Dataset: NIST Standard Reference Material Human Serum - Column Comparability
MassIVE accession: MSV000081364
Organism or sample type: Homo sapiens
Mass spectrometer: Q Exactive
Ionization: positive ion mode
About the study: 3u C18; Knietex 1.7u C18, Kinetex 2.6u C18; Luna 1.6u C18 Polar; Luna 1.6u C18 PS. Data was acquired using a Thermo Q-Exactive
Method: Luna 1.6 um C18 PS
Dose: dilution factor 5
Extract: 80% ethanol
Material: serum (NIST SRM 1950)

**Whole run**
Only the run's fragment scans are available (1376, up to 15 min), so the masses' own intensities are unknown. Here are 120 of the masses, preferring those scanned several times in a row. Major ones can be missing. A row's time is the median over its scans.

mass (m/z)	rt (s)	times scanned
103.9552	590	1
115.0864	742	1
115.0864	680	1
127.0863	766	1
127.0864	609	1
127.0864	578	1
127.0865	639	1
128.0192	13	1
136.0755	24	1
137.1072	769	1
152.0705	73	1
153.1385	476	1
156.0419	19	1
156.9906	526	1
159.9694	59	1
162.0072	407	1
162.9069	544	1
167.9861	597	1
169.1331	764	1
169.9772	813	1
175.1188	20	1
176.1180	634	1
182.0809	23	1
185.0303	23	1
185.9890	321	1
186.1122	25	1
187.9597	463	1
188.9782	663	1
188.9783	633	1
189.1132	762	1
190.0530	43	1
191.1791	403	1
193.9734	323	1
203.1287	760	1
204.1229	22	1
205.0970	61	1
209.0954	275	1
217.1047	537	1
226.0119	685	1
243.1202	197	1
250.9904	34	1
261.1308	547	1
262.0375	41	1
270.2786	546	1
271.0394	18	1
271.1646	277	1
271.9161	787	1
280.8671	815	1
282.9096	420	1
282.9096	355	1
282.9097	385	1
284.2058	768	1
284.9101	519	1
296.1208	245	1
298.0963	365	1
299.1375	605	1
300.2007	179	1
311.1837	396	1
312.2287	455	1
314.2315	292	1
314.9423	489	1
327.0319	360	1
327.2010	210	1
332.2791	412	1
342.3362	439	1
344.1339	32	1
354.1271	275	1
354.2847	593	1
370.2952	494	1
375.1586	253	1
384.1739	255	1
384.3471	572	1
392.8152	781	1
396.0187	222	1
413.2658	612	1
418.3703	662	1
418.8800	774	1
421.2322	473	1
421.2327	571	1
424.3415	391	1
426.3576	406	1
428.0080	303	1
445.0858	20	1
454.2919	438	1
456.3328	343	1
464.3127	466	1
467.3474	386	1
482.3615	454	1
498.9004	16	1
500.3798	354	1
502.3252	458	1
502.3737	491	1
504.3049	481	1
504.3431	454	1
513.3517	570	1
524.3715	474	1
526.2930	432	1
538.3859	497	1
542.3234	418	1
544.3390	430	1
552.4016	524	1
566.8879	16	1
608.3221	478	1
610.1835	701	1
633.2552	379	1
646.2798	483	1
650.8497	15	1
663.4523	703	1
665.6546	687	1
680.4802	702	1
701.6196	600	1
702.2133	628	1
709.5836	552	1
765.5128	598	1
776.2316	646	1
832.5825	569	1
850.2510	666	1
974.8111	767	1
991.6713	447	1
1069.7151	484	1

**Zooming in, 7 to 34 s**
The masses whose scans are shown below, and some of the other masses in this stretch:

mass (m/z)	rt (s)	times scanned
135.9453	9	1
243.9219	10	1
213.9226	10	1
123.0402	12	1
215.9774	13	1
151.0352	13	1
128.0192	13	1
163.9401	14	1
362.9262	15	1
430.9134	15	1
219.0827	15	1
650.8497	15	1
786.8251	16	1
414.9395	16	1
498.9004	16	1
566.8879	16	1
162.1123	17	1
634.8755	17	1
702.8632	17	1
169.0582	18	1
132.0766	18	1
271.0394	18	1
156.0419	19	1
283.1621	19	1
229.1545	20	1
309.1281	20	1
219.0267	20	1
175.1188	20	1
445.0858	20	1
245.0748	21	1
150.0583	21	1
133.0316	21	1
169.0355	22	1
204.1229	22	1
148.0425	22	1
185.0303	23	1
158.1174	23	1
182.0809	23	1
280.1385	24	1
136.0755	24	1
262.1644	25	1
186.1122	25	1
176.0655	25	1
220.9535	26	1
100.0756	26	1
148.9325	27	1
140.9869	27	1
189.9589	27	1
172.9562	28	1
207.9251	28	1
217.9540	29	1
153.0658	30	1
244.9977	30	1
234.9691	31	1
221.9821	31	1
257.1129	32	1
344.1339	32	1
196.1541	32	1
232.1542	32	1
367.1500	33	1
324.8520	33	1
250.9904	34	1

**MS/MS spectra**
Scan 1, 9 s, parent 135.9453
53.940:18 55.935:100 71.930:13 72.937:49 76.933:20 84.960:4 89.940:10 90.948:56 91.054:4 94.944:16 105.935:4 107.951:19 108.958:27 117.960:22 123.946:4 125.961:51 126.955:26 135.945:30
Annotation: Likely inorganic or metal-containing ion. Confidence 0.80.

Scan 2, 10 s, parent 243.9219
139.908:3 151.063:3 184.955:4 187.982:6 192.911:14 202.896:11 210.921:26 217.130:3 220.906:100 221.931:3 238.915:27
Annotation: Likely inorganic or metal-containing ion. Confidence 0.80.

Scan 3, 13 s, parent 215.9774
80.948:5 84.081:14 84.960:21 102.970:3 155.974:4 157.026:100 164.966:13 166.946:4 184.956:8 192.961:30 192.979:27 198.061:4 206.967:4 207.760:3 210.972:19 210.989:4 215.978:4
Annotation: Likely inorganic or metal-containing ion. Confidence 0.80.

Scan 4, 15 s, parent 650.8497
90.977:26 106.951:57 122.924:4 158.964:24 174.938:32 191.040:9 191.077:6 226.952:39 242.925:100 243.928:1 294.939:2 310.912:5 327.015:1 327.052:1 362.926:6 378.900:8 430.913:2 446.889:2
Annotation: Likely inorganic or metal-containing ion. Confidence 0.80.

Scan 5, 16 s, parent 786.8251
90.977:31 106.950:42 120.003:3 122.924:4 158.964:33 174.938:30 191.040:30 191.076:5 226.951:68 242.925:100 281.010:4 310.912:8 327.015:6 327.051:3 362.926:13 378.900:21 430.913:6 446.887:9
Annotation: Probably not a sample metabolite as such: salt cluster ion, C11H7O18F6Na9K+. Confidence 0.91.

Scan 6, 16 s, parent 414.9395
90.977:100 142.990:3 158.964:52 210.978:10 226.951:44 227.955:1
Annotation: Likely inorganic or metal-containing ion. Confidence 0.80.

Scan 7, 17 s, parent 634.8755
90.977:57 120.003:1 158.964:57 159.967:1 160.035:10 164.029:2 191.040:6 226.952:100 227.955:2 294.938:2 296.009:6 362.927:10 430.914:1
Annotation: Likely salt cluster ion. Confidence 0.80.

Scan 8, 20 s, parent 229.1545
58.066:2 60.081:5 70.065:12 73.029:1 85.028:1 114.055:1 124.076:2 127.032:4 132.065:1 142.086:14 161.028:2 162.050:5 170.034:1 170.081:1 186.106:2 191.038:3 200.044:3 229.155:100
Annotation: Ion formula C11H21N2O3+; adduct and structure open. Confidence 0.99.
Annotated peaks: 58.066: C3H8N+; 60.081: C3H10N+; 70.065: C4H8N+; 73.029: C3H5O2+; 85.028: C4H5O2+; 114.055: C5H8NO2+; 124.076: C7H10NO+; 132.065: C5H10NO3+ (loss of C6H11N); 142.086: C7H12NO2+ (loss of C4H9NO); 170.081: C8H12NO3+ (loss of C3H9N); 229.155: C11H21N2O3+ (precursor)

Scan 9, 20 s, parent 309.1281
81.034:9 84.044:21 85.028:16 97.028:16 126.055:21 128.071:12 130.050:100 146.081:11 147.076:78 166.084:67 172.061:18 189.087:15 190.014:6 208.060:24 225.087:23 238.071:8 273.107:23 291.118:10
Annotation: Ion C11H21N2O8+, likely [M+H]+ of C11H20N2O8; structure open. Confidence 0.95. Class: Carboxylic acids and derivatives.
Candidates for C11H20N2O8 [M+H]+, with the chance of each: NC(=O)CCC(NCC1(O)OCC(O)C(O)C1O)C(=O)O: 0.12; NC(=O)CCC(NCC(=O)C(O)C(O)C(O)CO)C(=O)O: 0.10; NC(=O)CCC(NC(C=O)C(O)C(O)C(O)CO)C(=O)O (in silico): 0.09; NC(=O)CCC(NC1OC(CO)C(O)C(O)C1O)C(=O)O: 0.05; something else: 0.64
Annotated peaks: 81.034: C5H5O+; 84.044: C4H6NO+; 85.028: C4H5O2+; 97.028: C5H5O2+; 126.055: C6H8NO2+; 128.071: C6H10NO2+; 130.050: C5H8NO3+; 146.081: C6H12NO3+; 147.076: C5H11N2O3+; 172.061: C7H10NO4+; 189.087: C7H13N2O4+; 208.060: C10H10NO4+; 225.087: C10H13N2O4+; 238.071: C11H12NO5+; 273.107: C11H17N2O6+ (loss of 2 H2O); 291.118: C11H19N2O7+ (loss of H2O)

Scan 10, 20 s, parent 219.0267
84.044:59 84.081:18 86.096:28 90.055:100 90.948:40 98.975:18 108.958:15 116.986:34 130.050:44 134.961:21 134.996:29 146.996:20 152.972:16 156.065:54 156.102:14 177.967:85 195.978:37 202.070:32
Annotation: Not annotated.

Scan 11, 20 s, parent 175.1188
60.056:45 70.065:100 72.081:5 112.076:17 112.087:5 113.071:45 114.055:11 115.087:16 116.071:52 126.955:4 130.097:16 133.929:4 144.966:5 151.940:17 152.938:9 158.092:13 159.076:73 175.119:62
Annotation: Best structure, with high confidence: Arginine, NC(N)=NCCCC(N)C(=O)O (C6H14N4O2, [M+H]+). Confidence 0.91. Class: Carboxylic acids and derivatives.
Candidates for C6H14N4O2 [M+H]+, with the chance of each: Arginine, NC(N)=NCCCC(N)C(=O)O: 0.91; something else: 0.09
Annotated peaks: 70.065: C4H8N+; 72.081: C4H10N+; 112.087: C5H10N3+ (loss of CH5NO2); 113.071: C5H9N2O+ (loss of CH6N2O); 114.055: C5H8NO2+ (loss of CH7N3); 115.087: C5H11N2O+ (loss of CH4N2O); 116.071: C5H10NO2+ (piece *CCCC(N)C(=O)O); 130.097: C5H12N3O+ (loss of CH3NO); 158.092: C6H12N3O2+ (loss of NH3); 175.119: C6H15N4O2+ (precursor)

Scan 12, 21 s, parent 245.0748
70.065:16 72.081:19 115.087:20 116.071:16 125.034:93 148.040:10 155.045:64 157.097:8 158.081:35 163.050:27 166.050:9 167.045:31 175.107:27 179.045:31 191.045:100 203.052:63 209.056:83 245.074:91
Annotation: No annotation.

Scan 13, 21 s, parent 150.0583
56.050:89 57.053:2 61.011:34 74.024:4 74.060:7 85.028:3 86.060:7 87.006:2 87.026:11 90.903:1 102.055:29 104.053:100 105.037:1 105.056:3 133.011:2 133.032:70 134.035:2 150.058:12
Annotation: [M+H]+ of Methionine (C5H11NO2S); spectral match. C(=O)(O)C(N)CCSC. Class: Organic acids and derivatives / Carboxylic acids and derivatives.
Annotated peaks: 56.050: C3H6N+ (loss of C2H6O2S); 61.011: C2H5S+ (loss of C3H7NO2); 74.024: C2H4NO2+ (loss of C3H8S); 74.060: C3H8NO+ (loss of C2H4OS); 85.028: C4H5O2+; 87.026: C4H7S+ (loss of CH5NO2); 102.055: C4H8NO2+ (loss of CH4S); 104.053: C4H10NS+ (loss of CH2O2); 105.037: C4H9OS+ (loss of CH3NO); 133.032: C5H9O2S+ (loss of NH3); 150.058: C5H12NO2S+ (precursor)

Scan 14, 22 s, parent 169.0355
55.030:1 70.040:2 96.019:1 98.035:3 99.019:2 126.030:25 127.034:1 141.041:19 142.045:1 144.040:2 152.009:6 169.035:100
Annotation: Putatively Uric acid (C5H4N4O3, [M+H]+): O=c1[nH]c(=O)c2[nH]c(=O)[nH]c2[nH]1. Compound class: Organoheterocyclic compounds / Imidazopyrimidines.
Annotated peaks: 96.019: C3H2N3O+ (loss of C2H3NO2); 98.035: C3H4N3O+ (loss of C2HNO2); 99.019: C3H3N2O2+ (loss of C2H2N2O); 126.030: C4H4N3O2+ (loss of HNCO); 141.041: C4H5N4O2+ (loss of CO); 169.035: C5H5N4O3+ (precursor)

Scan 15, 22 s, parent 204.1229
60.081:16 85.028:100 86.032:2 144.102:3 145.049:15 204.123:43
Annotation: Ion formula C9H18NO4+; adduct and structure open. Confidence 1.00. Class: Carboxylic acids and derivatives.
Annotated peaks: 60.081: C3H10N+; 85.028: C4H5O2+; 145.049: C6H9O4+ (loss of C3H9N); 204.123: C9H18NO4+ (precursor)

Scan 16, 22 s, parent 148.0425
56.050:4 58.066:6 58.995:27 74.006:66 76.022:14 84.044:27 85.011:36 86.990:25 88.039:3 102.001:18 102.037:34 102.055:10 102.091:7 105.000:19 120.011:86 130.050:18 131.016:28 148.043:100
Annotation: Ion formula C5H10NO2S+; adduct and structure open. Confidence 0.94. Class: Carboxylic acids and derivatives.
Annotated peaks: 56.050: C3H6N+ (loss of C2H4O2S); 58.066: C3H8N+ (loss of C2H2O2S); 58.995: C2H3S+ (loss of C3H7NO2); 74.006: C2H4NS+ (loss of C3H6O2); 76.022: C2H6NS+ (loss of C3H4O2); 84.044: C4H6NO+ (loss of CH4OS); 85.011: C4H5S+ (loss of CH5NO2); 86.990: C3H3OS+ (loss of C2H7NO); 88.039: C3H6NO2+ (loss of C2H4S); 102.001: C3H4NOS+ (loss of C2H6O); 102.037: C4H8NS+ (loss of CH2O2); 102.055: C4H8NO2+ (loss of CH2S); 105.000: C3H5O2S+ (loss of C2H5N); 120.011: C3H6NO2S+ (loss of C2H4); 131.016: C5H7O2S+ (loss of NH3); 148.043: C5H10NO2S+ (precursor)

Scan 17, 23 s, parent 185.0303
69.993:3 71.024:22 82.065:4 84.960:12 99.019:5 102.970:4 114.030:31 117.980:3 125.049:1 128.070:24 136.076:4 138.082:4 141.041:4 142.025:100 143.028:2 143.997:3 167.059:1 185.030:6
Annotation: Ion C5H5N4O4+, likely [M+H]+ of C5H4N4O4; structure open. Confidence 0.94. Class: Imidazopyrimidines.
Candidates for C5H4N4O4 [M+H]+, with the chance of each: 5-Hydroxyisourate, O=C1N=C(O)C2(O)NC(O)=NC2=N1: 0.36; 1,3,6,8-Tetraazaspiro[4.4]nonane-2,4,7,9-tetrone, O=C1NC(=O)C2(N1)NC(=O)NC2=O: 0.22; 4-hydroxy-3,9-dihydropurine-2,6,8-trione, O=C1N=C2C(=O)NC(=O)NC2(O)N1: 0.10; O=C1NC(=O)C23NC(=O)NC2(N1)O3: 0.07; 8,8-dihydroxy-3H-purine-2,6-dione, O=c1[nH]c(=O)c2c([nH]1)=NC(O)(O)N=2: 0.07; something else: 0.18
Annotated peaks: 71.024: C2H3N2O+; 99.019: C3H3N2O2+ (loss of C2H2N2O2); 114.030: C3H4N3O2+ (loss of C2HNO2); 141.041: C4H5N4O2+ (loss of CO2); 142.025: C4H4N3O3+ (loss of HNCO); 185.030: C5H5N4O4+ (precursor)

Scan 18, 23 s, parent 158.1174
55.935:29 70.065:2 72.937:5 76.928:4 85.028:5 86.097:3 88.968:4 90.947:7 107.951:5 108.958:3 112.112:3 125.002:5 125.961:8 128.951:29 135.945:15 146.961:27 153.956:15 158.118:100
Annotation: Best ion formula, uncertain: C8H16NO2+. The call may need more than this one scan. Some main peaks are unassigned, so the spectrum may be mixed.

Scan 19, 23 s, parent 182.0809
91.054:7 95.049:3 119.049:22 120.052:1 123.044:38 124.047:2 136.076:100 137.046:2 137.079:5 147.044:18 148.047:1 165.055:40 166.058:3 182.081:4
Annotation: Tyrosine, C9H11NO3, [M+H]+, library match (level 2). SMILES NC(Cc1ccc(O)cc1)C(=O)O No standard was run, so an isomer is possible. Belongs to Organic acids and derivatives > Carboxylic acids and derivatives.
Annotated peaks: 91.054: C7H7+ (loss of C2H5NO3); 95.049: C6H7O+ (loss of C3H5NO2); 119.049: C8H7O+ (loss of CH5NO2); 123.044: C7H7O2+ (loss of C2H5NO); 136.076: C8H10NO+ (loss of CH2O2); 147.044: C9H7O2+ (loss of H2O + NH3); 165.055: C9H9O3+ (loss of NH3); 182.081: C9H12NO3+ (precursor)

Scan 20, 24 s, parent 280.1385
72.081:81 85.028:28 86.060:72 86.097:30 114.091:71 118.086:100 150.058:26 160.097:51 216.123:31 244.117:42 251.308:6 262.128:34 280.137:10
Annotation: Ion C11H22NO7+, likely [M+H]+ of C11H21NO7; structure open. Confidence 0.93. Class: Carboxylic acids and derivatives.
Candidates for C11H21NO7 [M+H]+, with the chance of each: CC(C)C(NC(C=O)C(O)C(O)C(O)CO)C(=O)O: 0.14; N-(1-deoxy-fructopyranos-1-yl)-valine betaine, CC(C)C(NCC1(O)OCC(O)C(O)C1O)C(=O)O: 0.10; CC(C)C(NCC(=O)C(O)C(O)C(O)CO)C(=O)O: 0.07; N-(1-Deoxy-1-fructosyl)valine, CC(C)C(NCC1(O)OC(CO)C(O)C1O)C(=O)O: 0.05; CC(C)C(NC1OC(CO)C(O)C(O)C1O)C(=O)O: 0.04; something else: 0.60
Annotated peaks: 72.081: C4H10N+; 85.028: C4H5O2+; 86.060: C4H8NO+; 86.097: C5H12N+; 114.091: C6H12NO+; 118.086: C5H12NO2+; 160.097: C7H14NO3+; 216.123: C10H18NO4+ (loss of CH2O2 + H2O); 244.117: C11H18NO5+ (loss of 2 H2O); 262.128: C11H20NO6+ (loss of H2O); 280.137: C11H22NO7+ (precursor)

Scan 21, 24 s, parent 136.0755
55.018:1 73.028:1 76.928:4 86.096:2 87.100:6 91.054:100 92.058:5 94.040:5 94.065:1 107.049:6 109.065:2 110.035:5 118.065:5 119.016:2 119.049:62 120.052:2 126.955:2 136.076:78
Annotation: Ion formula C8H10NO+; adduct and structure open. Possibly formed in the source. Confidence 1.00.
Annotated peaks: 91.054: C7H7+ (loss of CH3NO); 107.049: C7H7O+ (loss of CH3N); 118.065: C8H8N+ (loss of H2O); 119.049: C8H7O+ (loss of NH3); 136.076: C8H10NO+ (precursor)

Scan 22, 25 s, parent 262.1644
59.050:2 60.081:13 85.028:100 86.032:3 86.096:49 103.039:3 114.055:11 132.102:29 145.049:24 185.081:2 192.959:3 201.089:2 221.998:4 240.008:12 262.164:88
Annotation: Fragments are those of a acylcarnitine. Mass fits CAR 5:0;O, C12H23NO5, as [M+H]+. The places of the oxygens and of any double bond are not determined.
Annotated peaks: 60.081: C3H10N+; 85.028: C4H5O2+; 86.096: C5H12N+; 114.055: C5H8NO2+; 132.102: C6H14NO2+; 145.049: C6H9O4+; 262.164: C12H24NO5+ (precursor)

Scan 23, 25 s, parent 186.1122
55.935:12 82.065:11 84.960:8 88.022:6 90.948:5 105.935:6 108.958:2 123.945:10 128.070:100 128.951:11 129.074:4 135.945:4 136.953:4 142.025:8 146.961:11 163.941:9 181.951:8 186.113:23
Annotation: Ion formula C9H16NO3+; adduct and structure open. Confidence 0.95.
Candidates for C9H15NO3 [M+H]+, with the chance of each: 1-methyl-5-(2-oxopropyl)pyrrolidine-2-carboxylic acid, CC(=O)CC1CCC(C(=O)O)N1C: 0.08; CC(=O)CC(C)NC1CCOC1=O (in silico): 0.05; CC(=O)CCN1CCCC1C(=O)O (in silico): 0.05; something else: 0.82
Annotated peaks: 82.065: C5H8N+; 128.070: C6H10NO2+ (loss of C3H6O); 186.113: C9H16NO3+ (precursor)

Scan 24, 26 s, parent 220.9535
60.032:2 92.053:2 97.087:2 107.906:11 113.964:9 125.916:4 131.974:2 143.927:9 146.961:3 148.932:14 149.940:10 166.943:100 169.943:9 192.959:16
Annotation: Likely inorganic or metal-containing ion. Confidence 0.80.

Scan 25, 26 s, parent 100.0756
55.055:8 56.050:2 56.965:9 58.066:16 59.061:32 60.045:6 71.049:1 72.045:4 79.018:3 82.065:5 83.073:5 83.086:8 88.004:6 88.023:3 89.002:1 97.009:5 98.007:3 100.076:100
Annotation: Ion formula C5H10NO+; adduct and structure open.

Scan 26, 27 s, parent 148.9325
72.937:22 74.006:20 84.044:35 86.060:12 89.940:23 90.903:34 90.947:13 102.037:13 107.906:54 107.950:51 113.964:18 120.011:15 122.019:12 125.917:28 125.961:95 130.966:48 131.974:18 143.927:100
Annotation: Likely inorganic or metal-containing ion. Confidence 0.80.

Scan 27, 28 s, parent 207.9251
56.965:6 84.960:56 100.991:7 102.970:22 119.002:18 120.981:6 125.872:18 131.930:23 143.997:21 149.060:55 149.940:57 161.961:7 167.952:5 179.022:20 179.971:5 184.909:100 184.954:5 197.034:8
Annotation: Likely inorganic or metal-containing ion. Confidence 0.80.

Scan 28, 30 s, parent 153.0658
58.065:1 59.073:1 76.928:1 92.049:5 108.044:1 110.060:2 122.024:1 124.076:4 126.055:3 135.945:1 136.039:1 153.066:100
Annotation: [M+H]+ of C7H8N2O2, probably N1-Methyl-2-pyridone-5-carboxamide, Cn1cc(C(N)=O)ccc1=O. Confidence 0.74. Class: Pyridines and derivatives.
Candidates for C7H8N2O2 [M+H]+, with the chance of each: N1-Methyl-2-pyridone-5-carboxamide, Cn1cc(C(N)=O)ccc1=O: 0.74; N1-Methyl-4-pyridone-3-carboxamide, Cn1ccc(=O)c(C(N)=O)c1: 0.08; something else: 0.18
Annotated peaks: 92.049: C6H6N+ (loss of CH3NO2); 108.044: C6H6NO+ (loss of CH3NO); 110.060: C6H8NO+ (loss of HNCO); 122.024: C6H4NO2+ (loss of CH5N); 126.055: C6H8NO2+ (loss of HCN); 136.039: C7H6NO2+ (loss of NH3); 153.066: C7H9N2O2+ (precursor)

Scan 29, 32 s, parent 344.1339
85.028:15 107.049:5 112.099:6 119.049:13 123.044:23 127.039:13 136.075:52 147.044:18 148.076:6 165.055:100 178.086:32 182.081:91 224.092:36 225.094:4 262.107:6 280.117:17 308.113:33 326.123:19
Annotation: Ion formula C15H22NO8+; adduct and structure open. Confidence 1.00. Class: Carboxylic acids and derivatives.
Annotated peaks: 85.028: C4H5O2+; 107.049: C7H7O+; 119.049: C8H7O+; 123.044: C7H7O2+; 127.039: C6H7O3+; 136.075: C8H10NO+; 147.044: C9H7O2+; 148.076: C9H10NO+; 165.055: C9H9O3+; 178.086: C10H12NO2+; 182.081: C9H12NO3+; 224.092: C11H14NO4+; 262.107: C14H16NO4+; 280.117: C14H18NO5+ (loss of CH2O2 + H2O); 308.113: C15H18NO6+ (loss of 2 H2O); 326.123: C15H20NO7+ (loss of H2O)

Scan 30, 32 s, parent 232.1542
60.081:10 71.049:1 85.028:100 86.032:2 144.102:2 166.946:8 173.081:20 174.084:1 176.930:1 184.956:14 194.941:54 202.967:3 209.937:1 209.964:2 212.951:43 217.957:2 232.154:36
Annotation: [M+H]+ of CAR 4:0, C11H21NO4 (rule-based lipid annotation). Branching and the place of the chain on the backbone are not determined.
Annotated peaks: 60.081: C3H10N+; 85.028: C4H5O2+; 173.081: C8H13O4+ (loss of C3H9N); 232.154: C11H22NO4+ (precursor)

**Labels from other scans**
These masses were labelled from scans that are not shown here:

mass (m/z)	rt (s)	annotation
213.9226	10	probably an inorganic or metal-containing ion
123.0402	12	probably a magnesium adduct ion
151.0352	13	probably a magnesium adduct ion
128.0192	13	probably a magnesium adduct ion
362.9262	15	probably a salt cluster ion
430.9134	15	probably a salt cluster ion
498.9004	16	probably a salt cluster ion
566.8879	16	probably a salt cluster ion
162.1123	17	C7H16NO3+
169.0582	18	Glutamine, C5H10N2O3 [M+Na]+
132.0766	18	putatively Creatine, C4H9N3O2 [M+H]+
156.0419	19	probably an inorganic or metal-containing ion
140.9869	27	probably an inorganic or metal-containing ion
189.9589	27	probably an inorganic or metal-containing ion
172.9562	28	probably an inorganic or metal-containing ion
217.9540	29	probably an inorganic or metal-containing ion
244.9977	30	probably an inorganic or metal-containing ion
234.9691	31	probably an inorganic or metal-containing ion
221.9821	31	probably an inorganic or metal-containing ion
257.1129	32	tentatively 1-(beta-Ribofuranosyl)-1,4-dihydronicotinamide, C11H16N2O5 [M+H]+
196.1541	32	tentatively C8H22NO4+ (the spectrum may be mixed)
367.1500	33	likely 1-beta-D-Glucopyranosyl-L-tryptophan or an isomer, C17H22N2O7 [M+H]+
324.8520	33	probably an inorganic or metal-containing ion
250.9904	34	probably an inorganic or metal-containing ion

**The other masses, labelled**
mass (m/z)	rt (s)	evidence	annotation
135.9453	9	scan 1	probably an inorganic or metal-containing ion
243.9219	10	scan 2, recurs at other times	probably an inorganic or metal-containing ion (perhaps background, or a peak's tail)
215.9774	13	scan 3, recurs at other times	probably an inorganic or metal-containing ion (perhaps background, or a peak's tail)
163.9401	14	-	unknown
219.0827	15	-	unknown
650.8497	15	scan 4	probably an inorganic or metal-containing ion
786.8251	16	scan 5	probably a salt cluster ion
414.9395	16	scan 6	probably an inorganic or metal-containing ion
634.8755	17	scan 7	probably a salt cluster ion
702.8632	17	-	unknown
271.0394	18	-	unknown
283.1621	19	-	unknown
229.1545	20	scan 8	C11H21N2O3+
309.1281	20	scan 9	probably C11H20N2O8 [M+H]+
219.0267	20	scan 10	unknown
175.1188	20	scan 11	Arginine, C6H14N4O2 [M+H]+
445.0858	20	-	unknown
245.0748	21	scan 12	unknown
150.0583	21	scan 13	putatively Methionine, C5H11NO2S [M+H]+
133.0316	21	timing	probably [M+H-NH3]+ of the molecule that gives 150.0583 (putatively Methionine)
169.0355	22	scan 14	putatively Uric acid, C5H4N4O3 [M+H]+
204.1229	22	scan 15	C9H18NO4+
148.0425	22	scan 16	C5H10NO2S+
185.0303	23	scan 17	probably C5H4N4O4 [M+H]+
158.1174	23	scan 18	tentatively C8H16NO2+ (the spectrum may be mixed)
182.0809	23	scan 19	putatively Tyrosine, C9H11NO3 [M+H]+
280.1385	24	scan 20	probably C11H21NO7 [M+H]+
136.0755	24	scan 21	C8H10NO+
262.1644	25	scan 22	CAR 5:0;O, C12H23NO5 [M+H]+
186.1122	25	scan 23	C9H16NO3+
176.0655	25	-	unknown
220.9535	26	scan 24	probably an inorganic or metal-containing ion
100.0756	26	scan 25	probably C5H10NO+
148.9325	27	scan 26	probably an inorganic or metal-containing ion
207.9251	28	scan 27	probably an inorganic or metal-containing ion
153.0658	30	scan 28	likely N1-Methyl-2-pyridone-5-carboxamide, C7H8N2O2 [M+H]+
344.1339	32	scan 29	C15H22NO8+
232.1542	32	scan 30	CAR 4:0, C11H21NO4 [M+H]+

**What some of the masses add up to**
- At 21 s, 2 masses probably come from one molecule, putatively Methionine (C5H11NO2S): 150.0583 [M+H]+ and 133.0316 [M+H-NH3]+.